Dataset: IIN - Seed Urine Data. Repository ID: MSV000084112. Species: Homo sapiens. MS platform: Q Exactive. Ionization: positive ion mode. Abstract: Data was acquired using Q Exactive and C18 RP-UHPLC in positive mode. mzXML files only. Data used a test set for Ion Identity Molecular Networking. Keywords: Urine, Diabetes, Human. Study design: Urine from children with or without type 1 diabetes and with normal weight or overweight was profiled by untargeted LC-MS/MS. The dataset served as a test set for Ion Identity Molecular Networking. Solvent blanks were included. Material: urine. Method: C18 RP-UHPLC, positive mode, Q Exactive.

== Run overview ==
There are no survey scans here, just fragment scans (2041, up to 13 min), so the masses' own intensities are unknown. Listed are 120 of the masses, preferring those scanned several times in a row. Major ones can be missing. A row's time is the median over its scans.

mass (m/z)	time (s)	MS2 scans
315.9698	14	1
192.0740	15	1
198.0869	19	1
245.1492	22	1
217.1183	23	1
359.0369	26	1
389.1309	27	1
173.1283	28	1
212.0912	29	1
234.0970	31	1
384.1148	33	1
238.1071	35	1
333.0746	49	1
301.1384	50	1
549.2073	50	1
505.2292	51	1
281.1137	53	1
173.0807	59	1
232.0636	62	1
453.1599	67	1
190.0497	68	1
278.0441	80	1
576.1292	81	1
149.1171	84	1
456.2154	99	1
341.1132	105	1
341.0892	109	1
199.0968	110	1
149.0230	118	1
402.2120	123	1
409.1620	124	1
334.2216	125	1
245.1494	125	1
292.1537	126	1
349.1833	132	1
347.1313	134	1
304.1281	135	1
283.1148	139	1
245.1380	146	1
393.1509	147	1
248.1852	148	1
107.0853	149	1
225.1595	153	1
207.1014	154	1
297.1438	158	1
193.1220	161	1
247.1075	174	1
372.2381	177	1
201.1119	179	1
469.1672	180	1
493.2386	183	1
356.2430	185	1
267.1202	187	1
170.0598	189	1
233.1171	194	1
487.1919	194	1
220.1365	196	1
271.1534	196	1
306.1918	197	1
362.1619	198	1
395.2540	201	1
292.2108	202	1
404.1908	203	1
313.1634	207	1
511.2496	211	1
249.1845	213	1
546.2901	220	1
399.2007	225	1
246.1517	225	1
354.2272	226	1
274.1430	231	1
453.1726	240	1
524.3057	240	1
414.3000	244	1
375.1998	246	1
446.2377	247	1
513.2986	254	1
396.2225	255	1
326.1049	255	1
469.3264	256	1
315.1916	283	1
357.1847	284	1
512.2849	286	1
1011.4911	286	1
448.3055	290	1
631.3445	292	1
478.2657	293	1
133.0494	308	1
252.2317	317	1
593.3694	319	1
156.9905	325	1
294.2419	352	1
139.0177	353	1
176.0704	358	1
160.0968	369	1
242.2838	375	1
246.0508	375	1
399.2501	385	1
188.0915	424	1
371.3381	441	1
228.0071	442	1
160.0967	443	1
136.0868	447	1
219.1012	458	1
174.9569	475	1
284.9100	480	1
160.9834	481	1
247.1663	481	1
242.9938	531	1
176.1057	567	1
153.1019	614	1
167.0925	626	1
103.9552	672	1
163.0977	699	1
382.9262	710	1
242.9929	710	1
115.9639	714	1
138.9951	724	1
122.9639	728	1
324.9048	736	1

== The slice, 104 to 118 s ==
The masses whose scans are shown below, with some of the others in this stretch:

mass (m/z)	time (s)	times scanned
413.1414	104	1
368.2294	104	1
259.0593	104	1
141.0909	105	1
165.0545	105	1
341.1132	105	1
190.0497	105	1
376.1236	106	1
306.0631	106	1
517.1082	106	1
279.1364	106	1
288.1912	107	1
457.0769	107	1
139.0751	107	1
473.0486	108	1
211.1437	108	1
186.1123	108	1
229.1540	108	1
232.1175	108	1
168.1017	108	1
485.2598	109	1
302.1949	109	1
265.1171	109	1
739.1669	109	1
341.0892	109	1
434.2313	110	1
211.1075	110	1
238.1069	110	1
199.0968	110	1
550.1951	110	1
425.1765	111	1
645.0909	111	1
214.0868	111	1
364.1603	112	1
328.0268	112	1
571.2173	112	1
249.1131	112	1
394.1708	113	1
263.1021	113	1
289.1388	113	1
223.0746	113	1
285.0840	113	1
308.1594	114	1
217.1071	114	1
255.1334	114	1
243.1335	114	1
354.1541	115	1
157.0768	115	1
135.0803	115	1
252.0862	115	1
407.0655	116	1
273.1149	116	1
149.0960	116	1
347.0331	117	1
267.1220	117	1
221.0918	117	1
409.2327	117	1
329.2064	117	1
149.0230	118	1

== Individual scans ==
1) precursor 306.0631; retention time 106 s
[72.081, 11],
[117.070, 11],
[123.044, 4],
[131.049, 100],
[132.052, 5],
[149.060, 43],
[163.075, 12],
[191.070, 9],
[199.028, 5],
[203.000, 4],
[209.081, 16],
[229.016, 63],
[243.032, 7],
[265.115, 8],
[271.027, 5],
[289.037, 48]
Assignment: Neutral losses: NH3 to 289.037. Best ion formula, uncertain: C11H16NO7S+. (p = 0.70).
Possible structures for C11H12O7S [M+NH4]+ (probability):
- O=C1CCC(Cc2ccc(O)c(OS(=O)(=O)O)c2)O1, p=16%
- O=C1CCC(Cc2ccc(OS(=O)(=O)O)c(O)c2)O1, p=4%
- none of these, p=80%

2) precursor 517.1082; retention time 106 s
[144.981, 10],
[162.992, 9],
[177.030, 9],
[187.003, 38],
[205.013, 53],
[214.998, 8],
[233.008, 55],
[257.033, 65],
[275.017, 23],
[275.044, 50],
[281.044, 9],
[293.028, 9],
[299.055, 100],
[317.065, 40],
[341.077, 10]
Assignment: Candidate ion formulas, none certain: C15H27N4O12P2+ 0.46.

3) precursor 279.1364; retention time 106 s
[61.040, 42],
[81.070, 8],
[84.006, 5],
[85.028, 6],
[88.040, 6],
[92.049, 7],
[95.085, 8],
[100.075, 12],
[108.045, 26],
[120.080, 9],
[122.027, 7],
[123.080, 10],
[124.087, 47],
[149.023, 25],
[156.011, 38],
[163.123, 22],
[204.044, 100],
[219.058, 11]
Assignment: Best ion formula, uncertain: C19H19O2+. This spectrum alone may not be enough to confirm it. Much of the strong signal is not assigned to this ion.

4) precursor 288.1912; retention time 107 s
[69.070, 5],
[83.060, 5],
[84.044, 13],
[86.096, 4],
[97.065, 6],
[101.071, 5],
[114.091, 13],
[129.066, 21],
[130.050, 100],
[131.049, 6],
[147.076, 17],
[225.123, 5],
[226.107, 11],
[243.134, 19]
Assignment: Neutral losses: C2H7N to 243.134. Probably FA 8:1 amide of glutamine, C13H22N2O4, as [M+NH4]+. (p = 0.80)

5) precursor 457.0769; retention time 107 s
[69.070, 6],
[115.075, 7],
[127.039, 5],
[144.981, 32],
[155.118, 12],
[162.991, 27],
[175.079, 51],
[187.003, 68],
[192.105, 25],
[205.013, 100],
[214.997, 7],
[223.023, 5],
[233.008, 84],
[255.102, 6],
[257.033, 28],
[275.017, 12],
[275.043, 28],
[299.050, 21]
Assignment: Reads as metal adduct ion. (p = 0.59)

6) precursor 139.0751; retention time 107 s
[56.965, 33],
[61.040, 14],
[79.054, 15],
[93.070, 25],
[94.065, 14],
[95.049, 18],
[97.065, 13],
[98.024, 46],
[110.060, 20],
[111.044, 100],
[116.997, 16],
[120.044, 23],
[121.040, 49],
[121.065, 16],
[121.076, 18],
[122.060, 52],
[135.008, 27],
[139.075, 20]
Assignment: Neutral losses: H2O to 121.065, C2H4 to 111.044, CH2O2 to 93.070, C2H4O2 to 79.054. Ion formula C8H11O2+; adduct and structure open.

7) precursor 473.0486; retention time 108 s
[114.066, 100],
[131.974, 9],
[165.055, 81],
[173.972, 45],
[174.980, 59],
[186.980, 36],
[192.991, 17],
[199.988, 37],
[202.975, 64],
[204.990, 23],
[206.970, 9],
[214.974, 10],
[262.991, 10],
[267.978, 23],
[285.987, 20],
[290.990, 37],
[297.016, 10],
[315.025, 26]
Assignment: Neutral losses: C6H8O6 to 297.016. Fragments with one fitting formula: 114.066 C4H8N3O+.

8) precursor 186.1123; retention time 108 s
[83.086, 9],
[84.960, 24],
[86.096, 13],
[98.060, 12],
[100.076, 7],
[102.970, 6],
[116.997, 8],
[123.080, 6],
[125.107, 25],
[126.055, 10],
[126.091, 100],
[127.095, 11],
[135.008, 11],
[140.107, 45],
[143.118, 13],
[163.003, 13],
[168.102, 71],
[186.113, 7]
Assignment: Ion formula C9H16NO3+; adduct and structure open. May be an in-source fragment. (p = 1.00)

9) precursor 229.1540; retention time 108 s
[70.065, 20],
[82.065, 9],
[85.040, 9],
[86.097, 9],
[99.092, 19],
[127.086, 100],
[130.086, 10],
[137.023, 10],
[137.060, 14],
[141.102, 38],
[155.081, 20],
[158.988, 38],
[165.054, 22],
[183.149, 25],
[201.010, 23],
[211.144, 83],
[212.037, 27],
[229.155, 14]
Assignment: Ion C11H21N2O3+, likely [M+H]+ of C11H20N2O3; structure open. (p = 0.95)

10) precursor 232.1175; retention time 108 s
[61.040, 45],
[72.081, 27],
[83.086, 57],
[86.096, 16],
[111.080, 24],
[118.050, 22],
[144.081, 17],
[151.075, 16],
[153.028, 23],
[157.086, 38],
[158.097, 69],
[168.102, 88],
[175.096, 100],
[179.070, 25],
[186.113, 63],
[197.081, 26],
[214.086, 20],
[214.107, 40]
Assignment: Neutral losses: H2O to 214.107, CH2O2 to 186.113, CH2O2 + H2O to 168.102, C2H5NO2 to 157.086. [M+H]+ of C10H17NO5, probably Suberyl glycine, O=C(O)CCCCCCC(=O)NCC(=O)O. (p = 0.72).
Possible structures for C10H17NO5 [M+H]+ (probability):
- Suberyl glycine, O=C(O)CCCCCCC(=O)NCC(=O)O, p=72%
- none of these, p=28%

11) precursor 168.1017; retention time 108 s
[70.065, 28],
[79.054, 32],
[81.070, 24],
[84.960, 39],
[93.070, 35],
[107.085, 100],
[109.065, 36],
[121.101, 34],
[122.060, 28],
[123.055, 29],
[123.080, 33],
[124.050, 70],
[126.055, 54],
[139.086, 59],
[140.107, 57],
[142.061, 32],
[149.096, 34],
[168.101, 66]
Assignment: Ion formula C9H14NO2+; adduct and structure open. May be an in-source fragment. (p = 0.90)

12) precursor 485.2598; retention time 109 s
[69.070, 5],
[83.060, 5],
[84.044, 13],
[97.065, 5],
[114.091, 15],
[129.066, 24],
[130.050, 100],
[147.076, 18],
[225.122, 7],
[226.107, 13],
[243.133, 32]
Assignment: Best ion formula, uncertain: C22H37N4O8+. (p = 0.83) Class: Carboxylic acids and derivatives.

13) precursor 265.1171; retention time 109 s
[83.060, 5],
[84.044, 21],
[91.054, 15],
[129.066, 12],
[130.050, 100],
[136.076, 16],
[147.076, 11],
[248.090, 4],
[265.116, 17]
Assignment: Putatively Phenylacetylglutamine (C13H16N2O4, [M+H]+): NC(=O)CCC(NC(=O)Cc1ccccc1)C(=O)O Regioisomers cannot be ruled out by MS2.

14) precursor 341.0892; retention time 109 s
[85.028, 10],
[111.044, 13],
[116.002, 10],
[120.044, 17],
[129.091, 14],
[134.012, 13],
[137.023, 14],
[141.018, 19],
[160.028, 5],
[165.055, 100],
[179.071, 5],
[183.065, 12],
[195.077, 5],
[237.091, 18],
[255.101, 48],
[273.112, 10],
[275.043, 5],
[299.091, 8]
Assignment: Fragments with one fitting formula: 129.091 C7H13O2+, 111.044 C6H7O2+, 85.028 C4H5O2+.

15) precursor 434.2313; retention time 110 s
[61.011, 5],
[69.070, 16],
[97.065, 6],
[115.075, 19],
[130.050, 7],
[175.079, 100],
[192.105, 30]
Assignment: Fragments with one fitting formula: 130.050 C5H8NO3+, 115.075 C6H11O2+, 97.065 C6H9O+, 69.070 C5H9+. Candidate ion formulas, none certain: C19H36N3O6S+ 0.59. The first would be C19H35N3O6S as [M+H]+.

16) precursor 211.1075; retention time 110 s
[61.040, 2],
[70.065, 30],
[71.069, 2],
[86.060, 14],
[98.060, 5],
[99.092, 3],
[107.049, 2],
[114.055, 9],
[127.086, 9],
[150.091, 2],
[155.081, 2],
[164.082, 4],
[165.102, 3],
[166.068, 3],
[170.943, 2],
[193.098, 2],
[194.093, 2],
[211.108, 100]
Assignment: Ion formula C10H15N2O3+; adduct and structure open. (p = 1.00).
Possible structures for C10H14N2O3 [M+H]+ (probability):
- Cyclic-Pro-hyp, O=C1C2CC(O)CN2C(=O)C2CCCN12, p=28%
- Pelopurin A, O=C1C2CCCN2C(=O)C2(O)CCCN12, p=4%
- O=C1C2C(O)CCN2C(=O)C2CCCN12 (in silico), p=4%
- none of these, p=64%

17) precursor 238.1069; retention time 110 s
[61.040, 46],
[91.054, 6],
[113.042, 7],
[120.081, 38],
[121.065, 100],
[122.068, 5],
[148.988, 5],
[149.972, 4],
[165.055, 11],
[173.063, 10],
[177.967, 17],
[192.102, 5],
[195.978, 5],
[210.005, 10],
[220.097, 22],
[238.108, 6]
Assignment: Ion C12H16NO4+, likely [M+H]+ of C12H15NO4; structure open. (p = 0.94).
Possible structures for C12H15NO4 [M+H]+ (probability):
- phenylacetylthreonine, CC(O)C(NC(=O)Cc1ccccc1)C(=O)O, p=19%
- none of these, p=81%

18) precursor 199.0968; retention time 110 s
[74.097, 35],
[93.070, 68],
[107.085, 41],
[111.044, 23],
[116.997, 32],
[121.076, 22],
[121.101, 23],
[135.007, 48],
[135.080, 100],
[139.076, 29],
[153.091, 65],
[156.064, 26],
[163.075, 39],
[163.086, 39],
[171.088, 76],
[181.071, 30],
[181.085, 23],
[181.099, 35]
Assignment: Neutral losses: 2 H2O to 163.075, CH2O2 to 153.091, C2H4O2 to 139.076, CH2O2 + H2O to 135.080. Fragments with one fitting formula: 139.076 C8H11O2+, 135.080 C9H11O+, 121.101 C9H13+, 107.085 C8H11+, 93.070 C7H9+.

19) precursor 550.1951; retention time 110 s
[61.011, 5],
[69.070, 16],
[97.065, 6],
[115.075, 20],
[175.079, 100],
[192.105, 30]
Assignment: Fragments with one fitting formula: 115.075 C6H11O2+, 97.065 C6H9O+, 69.070 C5H9+. Candidate ion formulas, none certain: C23H36NO12S+ 0.54.

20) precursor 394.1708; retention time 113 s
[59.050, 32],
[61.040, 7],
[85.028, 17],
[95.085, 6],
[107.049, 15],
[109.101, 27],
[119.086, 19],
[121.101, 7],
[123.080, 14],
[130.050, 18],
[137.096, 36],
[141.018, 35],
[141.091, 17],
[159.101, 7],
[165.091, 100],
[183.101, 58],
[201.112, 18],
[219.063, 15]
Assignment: Ion C16H28NO10+, likely [M+NH4]+ of C16H24O10; structure open. (p = 0.95)

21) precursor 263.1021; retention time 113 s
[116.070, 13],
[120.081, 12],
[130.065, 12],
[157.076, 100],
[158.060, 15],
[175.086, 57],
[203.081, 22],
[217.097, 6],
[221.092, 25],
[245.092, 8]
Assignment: Ion formula C13H15N2O4+; adduct and structure open. (p = 1.00)

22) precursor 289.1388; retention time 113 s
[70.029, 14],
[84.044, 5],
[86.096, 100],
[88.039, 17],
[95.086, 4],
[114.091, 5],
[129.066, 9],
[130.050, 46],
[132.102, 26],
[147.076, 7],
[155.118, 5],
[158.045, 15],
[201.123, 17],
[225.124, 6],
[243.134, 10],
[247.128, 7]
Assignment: Ion C12H21N2O6+, likely [M+H]+ of C12H20N2O6; structure open. (p = 0.99) Class: Carboxylic acids and derivatives.

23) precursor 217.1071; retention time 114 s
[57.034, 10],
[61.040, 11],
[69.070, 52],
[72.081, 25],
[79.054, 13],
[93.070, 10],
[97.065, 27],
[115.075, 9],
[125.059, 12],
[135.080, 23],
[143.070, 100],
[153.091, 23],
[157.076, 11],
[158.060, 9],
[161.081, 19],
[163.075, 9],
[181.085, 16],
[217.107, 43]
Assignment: Best ion formula, uncertain: C10H17O5+. (p = 0.81)

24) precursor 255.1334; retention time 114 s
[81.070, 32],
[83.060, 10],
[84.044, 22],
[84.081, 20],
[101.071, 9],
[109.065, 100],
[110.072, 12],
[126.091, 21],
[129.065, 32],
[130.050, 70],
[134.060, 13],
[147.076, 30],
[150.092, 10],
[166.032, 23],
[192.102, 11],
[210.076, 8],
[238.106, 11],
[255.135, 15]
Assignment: Comes out with scan 17, and the two masses fit one molecule, C12H15NO4, as [M+H]+ there and [M+NH4]+ here. The ion is then C12H19N2O4+.

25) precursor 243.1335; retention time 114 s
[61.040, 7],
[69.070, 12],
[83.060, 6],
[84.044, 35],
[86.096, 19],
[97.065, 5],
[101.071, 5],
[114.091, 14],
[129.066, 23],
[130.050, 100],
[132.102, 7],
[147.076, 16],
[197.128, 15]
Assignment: Ion C11H19N2O4+, likely [M+H]+ of C11H18N2O4; structure open. (p = 0.74) Class: Carboxylic acids and derivatives.

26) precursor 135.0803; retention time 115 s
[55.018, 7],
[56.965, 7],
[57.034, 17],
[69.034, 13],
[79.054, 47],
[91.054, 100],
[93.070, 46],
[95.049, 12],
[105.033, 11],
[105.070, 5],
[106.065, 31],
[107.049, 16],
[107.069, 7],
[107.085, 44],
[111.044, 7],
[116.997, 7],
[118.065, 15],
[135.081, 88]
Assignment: Ion formula C9H11O+; adduct and structure open. (p = 1.00)

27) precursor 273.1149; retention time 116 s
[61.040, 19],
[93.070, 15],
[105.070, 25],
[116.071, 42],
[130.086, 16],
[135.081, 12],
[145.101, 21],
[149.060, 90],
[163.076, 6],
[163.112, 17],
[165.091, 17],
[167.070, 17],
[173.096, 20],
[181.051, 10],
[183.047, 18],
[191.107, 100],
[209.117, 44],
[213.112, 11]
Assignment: Best ion formula, uncertain: C13H21O4S+. (p = 0.57)

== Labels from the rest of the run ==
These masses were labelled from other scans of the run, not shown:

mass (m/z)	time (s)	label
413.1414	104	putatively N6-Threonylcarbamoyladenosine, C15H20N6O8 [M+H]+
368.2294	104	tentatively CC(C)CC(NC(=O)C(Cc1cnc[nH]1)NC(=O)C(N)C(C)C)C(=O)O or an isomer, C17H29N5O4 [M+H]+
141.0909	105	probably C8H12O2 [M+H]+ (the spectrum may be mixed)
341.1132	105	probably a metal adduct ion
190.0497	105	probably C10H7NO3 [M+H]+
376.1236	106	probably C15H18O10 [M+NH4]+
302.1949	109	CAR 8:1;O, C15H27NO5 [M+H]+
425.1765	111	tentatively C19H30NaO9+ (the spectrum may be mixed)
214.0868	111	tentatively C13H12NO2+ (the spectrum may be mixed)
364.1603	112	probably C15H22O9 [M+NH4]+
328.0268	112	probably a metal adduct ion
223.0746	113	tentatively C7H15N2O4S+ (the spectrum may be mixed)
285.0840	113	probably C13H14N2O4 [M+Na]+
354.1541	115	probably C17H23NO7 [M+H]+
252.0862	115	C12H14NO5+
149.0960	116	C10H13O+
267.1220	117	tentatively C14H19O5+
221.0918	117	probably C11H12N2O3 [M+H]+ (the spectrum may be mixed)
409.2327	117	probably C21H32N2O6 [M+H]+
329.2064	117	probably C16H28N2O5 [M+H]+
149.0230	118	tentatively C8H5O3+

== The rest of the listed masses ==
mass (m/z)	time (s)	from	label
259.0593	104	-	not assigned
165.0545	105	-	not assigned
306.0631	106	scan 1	tentatively C11H16NO7S+
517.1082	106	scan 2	not assigned
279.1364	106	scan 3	tentatively C19H19O2+ (the spectrum may be mixed)
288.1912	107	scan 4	likely FA 8:1 amide of glutamine, C13H22N2O4 [M+NH4]+
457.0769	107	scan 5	probably a metal adduct ion
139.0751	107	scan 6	probably C8H11O2+
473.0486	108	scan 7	not assigned
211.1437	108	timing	probably [M+H-H2O]+ of the molecule that gives 229.1540 (C11H20N2O3)
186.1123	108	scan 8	C9H16NO3+
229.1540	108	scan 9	probably C11H20N2O3 [M+H]+
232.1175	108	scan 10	likely Suberyl glycine, C10H17NO5 [M+H]+
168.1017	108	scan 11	C9H14NO2+
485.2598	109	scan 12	tentatively C22H37N4O8+
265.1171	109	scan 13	putatively Phenylacetylglutamine, C13H16N2O4 [M+H]+
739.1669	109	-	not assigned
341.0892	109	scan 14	not assigned
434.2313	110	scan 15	not assigned
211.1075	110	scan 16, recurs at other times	C10H15N2O3+ (perhaps background, or a peak's tail)
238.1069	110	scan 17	probably C12H15NO4 [M+H]+
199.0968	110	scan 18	not assigned
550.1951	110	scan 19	not assigned
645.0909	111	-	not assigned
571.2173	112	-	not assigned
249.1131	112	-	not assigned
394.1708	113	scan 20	probably C16H24O10 [M+NH4]+
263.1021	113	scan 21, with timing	probably [M+H]+ of the molecule that gives 285.0840 (C13H14N2O4)
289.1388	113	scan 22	probably C12H20N2O6 [M+H]+
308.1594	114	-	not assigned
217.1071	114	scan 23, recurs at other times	tentatively C10H17O5+ (perhaps background, or a peak's tail)
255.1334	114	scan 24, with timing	probably [M+NH4]+ of the molecule that gives 238.1069 (C12H15NO4)
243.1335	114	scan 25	probably C11H18N2O4 [M+H]+
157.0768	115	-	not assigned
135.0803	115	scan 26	C9H11O+
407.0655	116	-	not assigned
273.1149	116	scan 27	tentatively C13H21O4S+
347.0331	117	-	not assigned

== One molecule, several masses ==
- At 108 s, 2 masses probably come from one molecule, C11H20N2O3: 229.1540 [M+H]+ and 211.1437 [M+H-H2O]+.
- At 110 s, 2 masses probably come from one molecule, C12H15NO4: 238.1069 [M+H]+ and 255.1334 [M+NH4]+.
- At 113 s, 2 masses probably come from one molecule, C13H14N2O4: 285.0840 [M+Na]+ and 263.1021 [M+H]+.